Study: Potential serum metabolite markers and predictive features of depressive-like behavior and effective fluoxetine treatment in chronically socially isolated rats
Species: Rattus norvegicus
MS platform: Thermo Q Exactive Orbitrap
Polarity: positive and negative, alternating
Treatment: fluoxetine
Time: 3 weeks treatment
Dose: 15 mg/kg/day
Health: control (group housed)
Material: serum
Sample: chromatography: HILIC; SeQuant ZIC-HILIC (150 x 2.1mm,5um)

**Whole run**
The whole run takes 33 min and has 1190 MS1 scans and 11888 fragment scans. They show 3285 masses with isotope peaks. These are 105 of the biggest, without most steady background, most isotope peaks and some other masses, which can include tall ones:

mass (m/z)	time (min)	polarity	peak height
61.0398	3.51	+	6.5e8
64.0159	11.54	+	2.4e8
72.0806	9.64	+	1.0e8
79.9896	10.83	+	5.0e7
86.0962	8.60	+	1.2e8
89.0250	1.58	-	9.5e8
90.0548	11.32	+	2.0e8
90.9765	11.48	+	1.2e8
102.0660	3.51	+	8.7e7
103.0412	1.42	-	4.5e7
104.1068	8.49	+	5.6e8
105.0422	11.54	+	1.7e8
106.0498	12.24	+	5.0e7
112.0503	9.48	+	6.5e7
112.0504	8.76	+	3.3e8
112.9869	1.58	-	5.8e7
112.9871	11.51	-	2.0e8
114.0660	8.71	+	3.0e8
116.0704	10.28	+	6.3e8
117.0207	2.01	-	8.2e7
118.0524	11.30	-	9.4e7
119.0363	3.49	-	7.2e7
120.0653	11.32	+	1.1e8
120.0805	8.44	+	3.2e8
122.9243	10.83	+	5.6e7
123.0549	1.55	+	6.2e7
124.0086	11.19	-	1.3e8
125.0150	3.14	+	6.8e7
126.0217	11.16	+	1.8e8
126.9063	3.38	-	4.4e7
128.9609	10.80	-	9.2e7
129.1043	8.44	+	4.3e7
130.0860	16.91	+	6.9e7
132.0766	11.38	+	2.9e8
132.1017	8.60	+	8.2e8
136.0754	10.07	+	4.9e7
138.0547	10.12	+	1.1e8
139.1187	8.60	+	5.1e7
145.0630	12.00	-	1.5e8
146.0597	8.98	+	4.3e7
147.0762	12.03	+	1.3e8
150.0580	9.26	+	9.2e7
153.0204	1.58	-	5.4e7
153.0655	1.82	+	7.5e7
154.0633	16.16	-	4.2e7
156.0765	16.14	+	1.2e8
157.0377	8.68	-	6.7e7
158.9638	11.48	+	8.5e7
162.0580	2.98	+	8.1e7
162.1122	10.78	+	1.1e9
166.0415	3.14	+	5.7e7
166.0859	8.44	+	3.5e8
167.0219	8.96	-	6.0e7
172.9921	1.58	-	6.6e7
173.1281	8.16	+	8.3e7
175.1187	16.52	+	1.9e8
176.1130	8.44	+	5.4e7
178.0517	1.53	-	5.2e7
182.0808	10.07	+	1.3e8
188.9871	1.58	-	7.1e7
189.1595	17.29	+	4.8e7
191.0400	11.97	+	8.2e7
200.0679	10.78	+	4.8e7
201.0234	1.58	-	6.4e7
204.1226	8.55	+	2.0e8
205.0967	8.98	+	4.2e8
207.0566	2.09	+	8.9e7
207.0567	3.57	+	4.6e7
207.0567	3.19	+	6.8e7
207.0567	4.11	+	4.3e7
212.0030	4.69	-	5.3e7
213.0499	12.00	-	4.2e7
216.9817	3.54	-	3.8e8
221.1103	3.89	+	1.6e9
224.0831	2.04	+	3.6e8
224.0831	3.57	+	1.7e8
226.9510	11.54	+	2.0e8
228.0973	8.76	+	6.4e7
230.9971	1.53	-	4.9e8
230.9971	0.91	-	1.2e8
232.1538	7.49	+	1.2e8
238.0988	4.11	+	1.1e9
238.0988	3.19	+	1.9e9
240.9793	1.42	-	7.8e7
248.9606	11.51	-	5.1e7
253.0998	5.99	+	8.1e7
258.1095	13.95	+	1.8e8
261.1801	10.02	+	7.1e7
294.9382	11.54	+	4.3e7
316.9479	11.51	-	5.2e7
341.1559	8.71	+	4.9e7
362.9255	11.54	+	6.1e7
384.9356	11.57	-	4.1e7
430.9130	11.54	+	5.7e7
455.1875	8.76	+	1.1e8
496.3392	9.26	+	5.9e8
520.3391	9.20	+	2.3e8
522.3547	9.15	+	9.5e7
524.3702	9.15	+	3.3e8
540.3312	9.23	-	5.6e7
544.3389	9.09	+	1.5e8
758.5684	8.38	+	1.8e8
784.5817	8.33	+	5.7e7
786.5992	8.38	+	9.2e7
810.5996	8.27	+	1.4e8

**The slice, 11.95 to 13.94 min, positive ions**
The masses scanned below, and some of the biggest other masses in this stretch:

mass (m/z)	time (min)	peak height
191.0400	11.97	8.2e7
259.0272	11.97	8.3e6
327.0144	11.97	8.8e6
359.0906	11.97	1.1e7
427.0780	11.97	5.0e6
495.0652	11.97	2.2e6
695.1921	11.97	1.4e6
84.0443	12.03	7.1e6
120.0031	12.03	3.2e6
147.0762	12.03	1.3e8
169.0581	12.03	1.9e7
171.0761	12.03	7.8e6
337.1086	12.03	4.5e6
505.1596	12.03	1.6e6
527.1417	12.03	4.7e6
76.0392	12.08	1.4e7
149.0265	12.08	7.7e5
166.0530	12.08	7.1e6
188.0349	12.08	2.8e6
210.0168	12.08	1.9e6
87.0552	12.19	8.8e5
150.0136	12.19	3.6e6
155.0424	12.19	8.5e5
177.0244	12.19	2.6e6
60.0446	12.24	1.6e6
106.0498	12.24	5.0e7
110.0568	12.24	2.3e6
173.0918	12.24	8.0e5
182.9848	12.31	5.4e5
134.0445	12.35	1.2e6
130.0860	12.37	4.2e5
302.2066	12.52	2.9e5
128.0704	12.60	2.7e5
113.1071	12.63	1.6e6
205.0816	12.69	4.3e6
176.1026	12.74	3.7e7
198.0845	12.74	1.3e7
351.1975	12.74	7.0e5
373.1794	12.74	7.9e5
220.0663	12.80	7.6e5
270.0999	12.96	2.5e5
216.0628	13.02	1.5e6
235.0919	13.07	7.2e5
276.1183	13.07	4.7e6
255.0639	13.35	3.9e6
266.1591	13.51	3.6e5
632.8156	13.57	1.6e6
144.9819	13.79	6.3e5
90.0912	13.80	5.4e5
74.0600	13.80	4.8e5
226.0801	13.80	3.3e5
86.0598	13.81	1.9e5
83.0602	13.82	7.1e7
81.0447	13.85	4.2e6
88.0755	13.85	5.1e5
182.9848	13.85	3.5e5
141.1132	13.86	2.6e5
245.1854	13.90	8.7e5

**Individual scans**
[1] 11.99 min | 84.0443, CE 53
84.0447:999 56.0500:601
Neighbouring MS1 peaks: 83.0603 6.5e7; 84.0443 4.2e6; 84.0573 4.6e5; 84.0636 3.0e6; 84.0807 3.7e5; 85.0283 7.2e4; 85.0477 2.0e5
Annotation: The ion is C4H6NO+. A better scan would help confirm this. Estimated probability 0.96.
Annotated peaks: 84.0447 C4H6NO+ (precursor); 56.0500 C3H6N+ (CO lost)
Possible structures for C4H5NO [M+H]+ (probability): 3-methylideneazetidin-2-one, C=C1CNC1=O: 11%; 3-methyl-1,2-oxazole, Cc1ccon1: 4%; not listed: 85%

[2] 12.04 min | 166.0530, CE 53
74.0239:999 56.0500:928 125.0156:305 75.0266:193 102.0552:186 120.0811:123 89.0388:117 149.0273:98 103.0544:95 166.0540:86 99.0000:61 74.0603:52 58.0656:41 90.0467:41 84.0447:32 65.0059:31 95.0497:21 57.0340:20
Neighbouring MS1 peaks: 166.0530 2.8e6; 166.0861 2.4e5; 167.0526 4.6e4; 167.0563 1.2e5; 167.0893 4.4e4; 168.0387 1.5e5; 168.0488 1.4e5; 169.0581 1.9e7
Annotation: [M+H]+ of C5H11NO3S, probably Methionine sulfoxide, C[S+]([O-])CCC(N)C(=O)O. Estimated probability 0.84. Likely class: Carboxylic acids and derivatives.
Annotated peaks: 166.0540 C5H12NO3S+ (precursor); 149.0273 C5H9O3S+ (NH3 lost); 102.0552 C4H8NO2+ (CH4OS lost); 74.0603 C3H8NO+ (C2H4O2S lost); 74.0239 C2H4NO2+ (C3H8OS lost); 58.0656 C3H8N+; 56.0500 C3H6N+
Possible structures for C5H11NO3S [M+H]+ (probability): Methionine sulfoxide, C[S+]([O-])CCC(N)C(=O)O: 84%; not listed: 16%

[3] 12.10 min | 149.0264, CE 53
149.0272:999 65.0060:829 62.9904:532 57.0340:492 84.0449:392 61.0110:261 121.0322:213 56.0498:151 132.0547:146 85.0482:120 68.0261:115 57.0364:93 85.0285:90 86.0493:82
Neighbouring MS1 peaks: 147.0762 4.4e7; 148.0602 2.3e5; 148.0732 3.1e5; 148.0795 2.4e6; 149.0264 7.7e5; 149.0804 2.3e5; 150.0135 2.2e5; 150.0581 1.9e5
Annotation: Appears at about the same time as scan 2, and the two masses fit one molecule, C5H11NO3S, as [M+H]+ there and [M+H-NH3]+ here. That would make the ion C5H9O3S+.
Annotated peaks: 149.0272 C5H9O3S+ (precursor); 121.0322 C4H9O2S+ (CO lost); 85.0285 C4H5O2+ (CH4OS lost); 65.0060 CH5OS+ (C4H4O2 lost); 62.9904 CH3OS+ (C4H6O2 lost); 61.0110 C2H5S+ (C3H4O3 lost); 57.0340 C3H5O+ (C2H4O2S lost)

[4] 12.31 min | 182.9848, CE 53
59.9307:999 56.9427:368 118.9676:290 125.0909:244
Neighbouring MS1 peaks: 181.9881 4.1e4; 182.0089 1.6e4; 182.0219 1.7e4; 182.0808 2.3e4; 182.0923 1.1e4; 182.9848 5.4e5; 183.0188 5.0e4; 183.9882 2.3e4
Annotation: Reads as inorganic or metal-containing ion. Estimated probability 0.80.

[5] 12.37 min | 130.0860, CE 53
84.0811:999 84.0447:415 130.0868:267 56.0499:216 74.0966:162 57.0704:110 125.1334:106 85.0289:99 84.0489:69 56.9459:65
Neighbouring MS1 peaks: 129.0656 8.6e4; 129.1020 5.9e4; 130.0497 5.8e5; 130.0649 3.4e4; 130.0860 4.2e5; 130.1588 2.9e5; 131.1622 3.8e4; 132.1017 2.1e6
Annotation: Formula C6H11NO2, ion [M+H]+. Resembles Pipecolic acid (O=C(O)C1CCCCN1) but not peak for peak; possibly an isomer. (Organic acids and derivatives > Carboxylic acids and derivatives).
Annotated peaks: 130.0868 C6H12NO2+ (precursor); 84.0811 C5H10N+ (CH2O2 lost); 84.0447 C4H6NO+ (C2H6O lost); 74.0966 C4H12N+ (C2O2 lost); 57.0704 C4H9+ (C2H3NO2 lost); 56.0499 C3H6N+ (C3H6O2 lost)

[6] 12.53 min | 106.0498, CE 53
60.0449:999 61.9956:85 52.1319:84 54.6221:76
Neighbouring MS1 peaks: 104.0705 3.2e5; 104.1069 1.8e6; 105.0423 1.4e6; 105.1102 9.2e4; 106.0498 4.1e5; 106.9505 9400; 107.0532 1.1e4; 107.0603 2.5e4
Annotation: [M+H]+ of C3H7NO3, probably SERINE, NC(CO)C(=O)O. Estimated probability 0.86. Likely class: Carboxylic acids and derivatives. A better scan would help confirm this.
Annotated peaks: 60.0449 C2H6NO+ (CH2O2 lost)
Possible structures for C3H7NO3 [M+H]+ (probability): SERINE, NC(CO)C(=O)O: 86%; not listed: 14%

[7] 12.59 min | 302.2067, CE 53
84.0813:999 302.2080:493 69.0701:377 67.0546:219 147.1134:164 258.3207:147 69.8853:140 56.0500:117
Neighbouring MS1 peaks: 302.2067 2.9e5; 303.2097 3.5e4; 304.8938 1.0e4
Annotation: Formula candidates: C14H28N3O4+, score 0.88. If right, neutral C14H27N3O4, [M+H]+. If C14H28N3O4+: fragments: 147.1134 C6H15N2O2+, 84.0813 C5H10N+, 69.0701 C5H9+, 67.0546 C5H7+, 56.0500 C3H6N+.

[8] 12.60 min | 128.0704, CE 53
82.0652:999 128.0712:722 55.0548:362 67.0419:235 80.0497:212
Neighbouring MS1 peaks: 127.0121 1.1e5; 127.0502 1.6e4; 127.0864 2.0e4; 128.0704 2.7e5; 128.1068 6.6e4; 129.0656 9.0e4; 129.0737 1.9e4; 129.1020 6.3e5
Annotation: C6H10NO2+; most likely C6H9NO2 as [M+H]+. No structure assigned. Estimated probability 0.73.
Annotated peaks: 128.0712 C6H10NO2+ (precursor); 82.0652 C5H8N+ (CH2O2 lost); 80.0497 C5H6N+ (CH4O2 lost); 55.0548 C4H7+ (C2H3NO2 lost)
Possible structures for C6H9NO2 [M+H]+ (probability): 2,3,4,5-tetrahydropyridine-2-carboxylic acid, O=C(O)C1CCCC=N1: 7%; 4-methyl-2-pyrroline-5-carboxylic acid, CC1C=CNC1C(=O)O: 4%; not listed: 89%

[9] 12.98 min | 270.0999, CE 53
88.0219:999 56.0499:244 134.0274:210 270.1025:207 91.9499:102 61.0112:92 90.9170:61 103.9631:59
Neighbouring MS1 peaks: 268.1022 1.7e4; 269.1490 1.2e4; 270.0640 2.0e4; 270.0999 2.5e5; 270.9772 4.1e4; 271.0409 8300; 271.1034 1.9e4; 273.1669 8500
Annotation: C9H20NO6S+; most likely C9H19NO6S as [M+H]+. No structure assigned. Estimated probability 0.84.
Annotated peaks: 270.1025 C9H20NO6S+ (precursor); 134.0274 C4H8NO2S+; 88.0219 C3H6NS+; 61.0112 C2H5S+; 56.0499 C3H6N+
Possible structures for C9H19NO6S [M+H]+ (probability): NC(CCSCC(O)C(O)C(O)CO)C(=O)O (in silico): 18%; not listed: 82%

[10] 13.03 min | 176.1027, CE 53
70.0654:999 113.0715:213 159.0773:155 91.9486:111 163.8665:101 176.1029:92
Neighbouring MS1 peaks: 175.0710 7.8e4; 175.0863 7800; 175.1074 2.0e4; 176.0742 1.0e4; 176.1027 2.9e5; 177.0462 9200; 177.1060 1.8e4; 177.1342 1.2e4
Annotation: C6H14N3O3+; most likely C6H13N3O3 as [M+H]+. No structure assigned. Estimated probability 0.81.
Annotated peaks: 176.1029 C6H14N3O3+ (precursor); 159.0773 C6H11N2O3+ (NH3 lost); 113.0715 C5H9N2O+ (CH5NO2 lost); 70.0654 C4H8N+

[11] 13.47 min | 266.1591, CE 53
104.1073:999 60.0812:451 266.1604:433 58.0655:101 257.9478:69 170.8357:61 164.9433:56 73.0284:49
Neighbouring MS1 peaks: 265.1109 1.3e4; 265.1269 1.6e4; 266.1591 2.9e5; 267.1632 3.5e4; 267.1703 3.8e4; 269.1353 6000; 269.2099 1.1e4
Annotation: The ion is C11H24NO6+. Estimated probability 1.00. Likely class: Organooxygen compounds.
Annotated peaks: 266.1604 C11H24NO6+ (precursor); 104.1073 C5H14NO+; 73.0284 C3H5O2+; 60.0812 C3H10N+; 58.0655 C3H8N+

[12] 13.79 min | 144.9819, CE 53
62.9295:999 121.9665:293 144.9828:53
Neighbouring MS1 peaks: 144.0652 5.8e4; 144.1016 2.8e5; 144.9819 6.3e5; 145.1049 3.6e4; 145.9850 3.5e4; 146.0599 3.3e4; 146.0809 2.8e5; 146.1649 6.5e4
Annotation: Reads as inorganic or metal-containing ion. Estimated probability 0.80.

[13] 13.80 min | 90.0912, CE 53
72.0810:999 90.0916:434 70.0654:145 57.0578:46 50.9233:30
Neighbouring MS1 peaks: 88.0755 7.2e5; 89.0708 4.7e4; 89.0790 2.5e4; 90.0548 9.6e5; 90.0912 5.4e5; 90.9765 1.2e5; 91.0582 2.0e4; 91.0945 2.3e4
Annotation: Tentatively Dimethylethanolamine, CN(C)CCO (C4H11NO, [M+H]+). Estimated probability 0.58. Likely class: Organonitrogen compounds. The spectrum may be mixed.
Annotated peaks: 90.0916 C4H12NO+ (precursor); 72.0810 C4H10N+ (H2O lost)
Possible structures for C4H11NO [M+H]+ (probability): Dimethylethanolamine, CN(C)CCO: 58%; not listed: 42%

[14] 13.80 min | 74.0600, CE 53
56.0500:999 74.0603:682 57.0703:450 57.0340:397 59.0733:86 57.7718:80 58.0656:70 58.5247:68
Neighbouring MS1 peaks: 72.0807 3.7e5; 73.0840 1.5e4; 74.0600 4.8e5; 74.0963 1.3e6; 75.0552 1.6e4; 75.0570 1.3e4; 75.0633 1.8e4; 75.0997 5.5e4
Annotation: C3H8NO+; most likely C3H7NO as [M+H]+. No structure assigned. Estimated probability 0.90. The spectrum may be mixed.
Annotated peaks: 74.0603 C3H8NO+ (precursor); 57.0340 C3H5O+ (NH3 lost); 56.0500 C3H6N+ (H2O lost)
Possible structures for C3H7NO [M+H]+ (probability): Aminoacetone, CC(=O)CN: 32%; not listed: 68%

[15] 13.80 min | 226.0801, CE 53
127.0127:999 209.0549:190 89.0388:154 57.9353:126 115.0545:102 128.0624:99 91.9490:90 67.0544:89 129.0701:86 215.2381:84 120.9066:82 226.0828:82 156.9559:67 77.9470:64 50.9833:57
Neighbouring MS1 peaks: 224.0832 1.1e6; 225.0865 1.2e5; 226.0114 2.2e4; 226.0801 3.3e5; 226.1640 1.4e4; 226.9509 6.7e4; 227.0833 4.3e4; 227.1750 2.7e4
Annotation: The ion is C12H15ClNO+. The selected precursor is its M+2 isotope peak.

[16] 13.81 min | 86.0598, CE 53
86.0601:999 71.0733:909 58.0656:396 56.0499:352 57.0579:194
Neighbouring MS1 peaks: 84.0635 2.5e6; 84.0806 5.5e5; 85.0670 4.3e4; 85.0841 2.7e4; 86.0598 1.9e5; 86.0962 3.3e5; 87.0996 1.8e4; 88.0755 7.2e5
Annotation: C4H8NO+; most likely C4H7NO as [M+H]+. No structure assigned. Estimated probability 0.88. The spectrum may be mixed.
Annotated peaks: 86.0601 C4H8NO+ (precursor); 58.0656 C3H8N+ (CO lost); 56.0499 C3H6N+ (CH2O lost)
Possible structures for C4H7NO [M+H]+ (probability): 2-Pyrrolidinone, OC1=NCCC1: 13%; 1-(aziridin-1-yl)ethanone, CC(=O)N1CC1: 4%; not listed: 83%

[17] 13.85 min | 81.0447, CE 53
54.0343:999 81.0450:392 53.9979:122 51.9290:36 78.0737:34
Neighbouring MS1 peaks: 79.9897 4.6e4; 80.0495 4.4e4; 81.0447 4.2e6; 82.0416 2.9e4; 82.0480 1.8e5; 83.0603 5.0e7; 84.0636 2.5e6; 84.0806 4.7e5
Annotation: C4H5N2+; most likely C4H4N2 as [M+H]+. No structure assigned. Estimated probability 0.88.
Annotated peaks: 81.0450 C4H5N2+ (precursor); 54.0343 C3H4N+ (HCN lost)
Possible structures for C4H4N2 [M+H]+ (probability): Pyrimidine, c1cncnc1: 37%; Pyrazine, c1cnccn1: 18%; Pyridazine, c1ccnnc1: 6%; not listed: 39%

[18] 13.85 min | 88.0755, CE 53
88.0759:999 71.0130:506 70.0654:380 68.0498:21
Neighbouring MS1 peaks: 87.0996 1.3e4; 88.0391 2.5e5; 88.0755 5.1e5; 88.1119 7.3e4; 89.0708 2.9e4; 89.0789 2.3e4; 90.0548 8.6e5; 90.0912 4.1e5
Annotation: C4H10NO+; most likely C4H9NO as [M+H]+. No structure assigned.

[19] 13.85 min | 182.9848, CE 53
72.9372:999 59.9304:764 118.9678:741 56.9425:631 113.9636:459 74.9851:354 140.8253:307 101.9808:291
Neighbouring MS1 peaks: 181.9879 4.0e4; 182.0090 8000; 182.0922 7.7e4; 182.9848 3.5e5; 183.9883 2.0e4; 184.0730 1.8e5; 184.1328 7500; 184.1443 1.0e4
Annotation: Reads as inorganic or metal-containing ion. Estimated probability 0.80.

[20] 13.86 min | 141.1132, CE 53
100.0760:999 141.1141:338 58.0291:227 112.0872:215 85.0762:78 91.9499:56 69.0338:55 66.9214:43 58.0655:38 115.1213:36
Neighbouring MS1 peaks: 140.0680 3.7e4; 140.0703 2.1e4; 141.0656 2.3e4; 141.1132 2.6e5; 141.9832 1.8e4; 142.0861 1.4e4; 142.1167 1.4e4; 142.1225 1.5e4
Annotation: The ion is C6H13N4+. Some main peaks are unassigned, so the spectrum may be mixed.

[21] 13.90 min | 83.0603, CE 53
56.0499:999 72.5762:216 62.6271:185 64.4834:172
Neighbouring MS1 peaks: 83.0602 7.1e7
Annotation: C4H7N2+; most likely C4H6N2 as [M+H]+. No structure assigned. A better scan would help confirm this. Estimated probability 0.71.
Annotated peaks: 56.0499 C3H6N+ (HCN lost)
Possible structures for C4H6N2 [M+H]+ (probability): Fomepizole, Cc1cn[nH]c1: 35%; 1-Methylimidazole, Cn1ccnc1: 11%; 4-methylimidazole, Cc1cnc[nH]1: 5%; not listed: 49%

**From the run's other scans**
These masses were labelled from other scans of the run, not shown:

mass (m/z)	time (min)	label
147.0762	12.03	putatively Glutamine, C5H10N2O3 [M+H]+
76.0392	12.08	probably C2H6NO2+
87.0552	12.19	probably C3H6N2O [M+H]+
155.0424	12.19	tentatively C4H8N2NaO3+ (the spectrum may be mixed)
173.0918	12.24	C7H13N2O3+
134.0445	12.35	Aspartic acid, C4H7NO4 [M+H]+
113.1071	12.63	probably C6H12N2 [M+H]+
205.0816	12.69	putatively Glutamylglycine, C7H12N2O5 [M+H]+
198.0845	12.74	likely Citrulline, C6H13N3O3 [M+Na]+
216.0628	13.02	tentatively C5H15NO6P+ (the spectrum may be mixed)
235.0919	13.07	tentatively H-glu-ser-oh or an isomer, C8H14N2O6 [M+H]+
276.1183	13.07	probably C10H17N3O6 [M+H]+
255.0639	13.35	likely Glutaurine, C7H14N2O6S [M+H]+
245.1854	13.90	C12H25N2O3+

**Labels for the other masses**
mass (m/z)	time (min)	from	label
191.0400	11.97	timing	probably [M+2Na-H]+ of the molecule that gives 147.0762 (putatively Glutamine)
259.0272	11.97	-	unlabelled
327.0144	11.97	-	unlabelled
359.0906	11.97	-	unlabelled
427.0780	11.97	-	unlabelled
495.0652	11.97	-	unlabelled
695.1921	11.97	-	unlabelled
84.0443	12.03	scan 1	probably C4H6NO+
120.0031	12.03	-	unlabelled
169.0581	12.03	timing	probably [M+Na]+ of the molecule that gives 147.0762 (putatively Glutamine)
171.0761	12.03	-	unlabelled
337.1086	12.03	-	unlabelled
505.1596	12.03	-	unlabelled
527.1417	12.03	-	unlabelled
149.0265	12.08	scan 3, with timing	probably [M+H-NH3]+ of the molecule that gives 166.0530 (likely Methionine sulfoxide)
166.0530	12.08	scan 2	likely Methionine sulfoxide, C5H11NO3S [M+H]+
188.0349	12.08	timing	probably [M+Na]+ of the molecule that gives 166.0530 (likely Methionine sulfoxide)
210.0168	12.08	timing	probably [M+2Na-H]+ of the molecule that gives 166.0530 (likely Methionine sulfoxide)
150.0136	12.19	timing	probably [M+2Na-H]+ of the molecule that gives 106.0498 (likely SERINE)
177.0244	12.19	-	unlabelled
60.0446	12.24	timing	probably an in-source fragment of the molecule that gives 106.0498 (likely SERINE)
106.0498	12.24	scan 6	likely SERINE, C3H7NO3 [M+H]+
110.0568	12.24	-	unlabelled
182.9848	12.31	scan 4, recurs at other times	probably an inorganic or metal-containing ion (perhaps background, or a peak's tail)
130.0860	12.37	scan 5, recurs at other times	tentatively Pipecolic acid or an isomer, C6H11NO2 [M+H]+ (perhaps background, or a peak's tail)
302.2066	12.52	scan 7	unlabelled
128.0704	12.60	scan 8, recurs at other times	probably C6H9NO2 [M+H]+ (perhaps background, or a peak's tail)
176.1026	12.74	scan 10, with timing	probably [M+H]+ of the molecule that gives 198.0845 (likely Citrulline)
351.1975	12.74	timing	probably [2M+H]+ of the molecule that gives 198.0845 (likely Citrulline)
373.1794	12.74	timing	probably [2M+Na]+ of the molecule that gives 198.0845 (likely Citrulline)
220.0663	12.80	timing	probably [M+2Na-H]+ of the molecule that gives 198.0845 (likely Citrulline)
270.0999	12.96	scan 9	probably C9H19NO6S [M+H]+
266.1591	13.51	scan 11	C11H24NO6+
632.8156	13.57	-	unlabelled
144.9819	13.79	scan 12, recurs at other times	probably an inorganic or metal-containing ion (perhaps background, or a peak's tail)
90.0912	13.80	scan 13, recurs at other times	tentatively Dimethylethanolamine, C4H11NO [M+H]+ (the spectrum may be mixed) (perhaps background, or a peak's tail)
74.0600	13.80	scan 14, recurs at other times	probably C3H7NO [M+H]+ (the spectrum may be mixed) (perhaps background, or a peak's tail)
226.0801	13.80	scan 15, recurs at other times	perhaps an isotope peak of C12H15ClNO+ (perhaps background, or a peak's tail)
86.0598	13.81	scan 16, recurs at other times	probably C4H7NO [M+H]+ (the spectrum may be mixed) (perhaps background, or a peak's tail)
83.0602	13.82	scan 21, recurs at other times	probably C4H6N2 [M+H]+ (perhaps background, or a peak's tail)
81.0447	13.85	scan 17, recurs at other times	probably C4H4N2 [M+H]+ (perhaps background, or a peak's tail)
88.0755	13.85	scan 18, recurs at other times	probably C4H9NO [M+H]+ (perhaps background, or a peak's tail)
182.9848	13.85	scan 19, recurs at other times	probably an inorganic or metal-containing ion (perhaps background, or a peak's tail)
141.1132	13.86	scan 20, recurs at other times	probably C6H13N4+ (the spectrum may be mixed) (perhaps background, or a peak's tail)

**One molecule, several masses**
- At 12.03 min, 3 masses probably come from one molecule, putatively Glutamine (C5H10N2O3): 147.0762 [M+H]+, 169.0581 [M+Na]+ and 191.0400 [M+2Na-H]+.
- At 12.08 min, 4 masses probably come from one molecule, likely Methionine sulfoxide (C5H11NO3S): 166.0530 [M+H]+, 188.0349 [M+Na]+, 210.0168 [M+2Na-H]+ and 149.0265 [M+H-NH3]+.
- At 12.24 min, 3 masses probably come from one molecule, likely SERINE (C3H7NO3): 106.0498 [M+H]+, 150.0136 [M+2Na-H]+ and 60.0446 fragment.
- At 12.74 min, 5 masses probably come from one molecule, likely Citrulline (C6H13N3O3): 198.0845 [M+Na]+, 176.1026 [M+H]+, 220.0663 [M+2Na-H]+, 351.1975 [2M+H]+ and 373.1794 [2M+Na]+.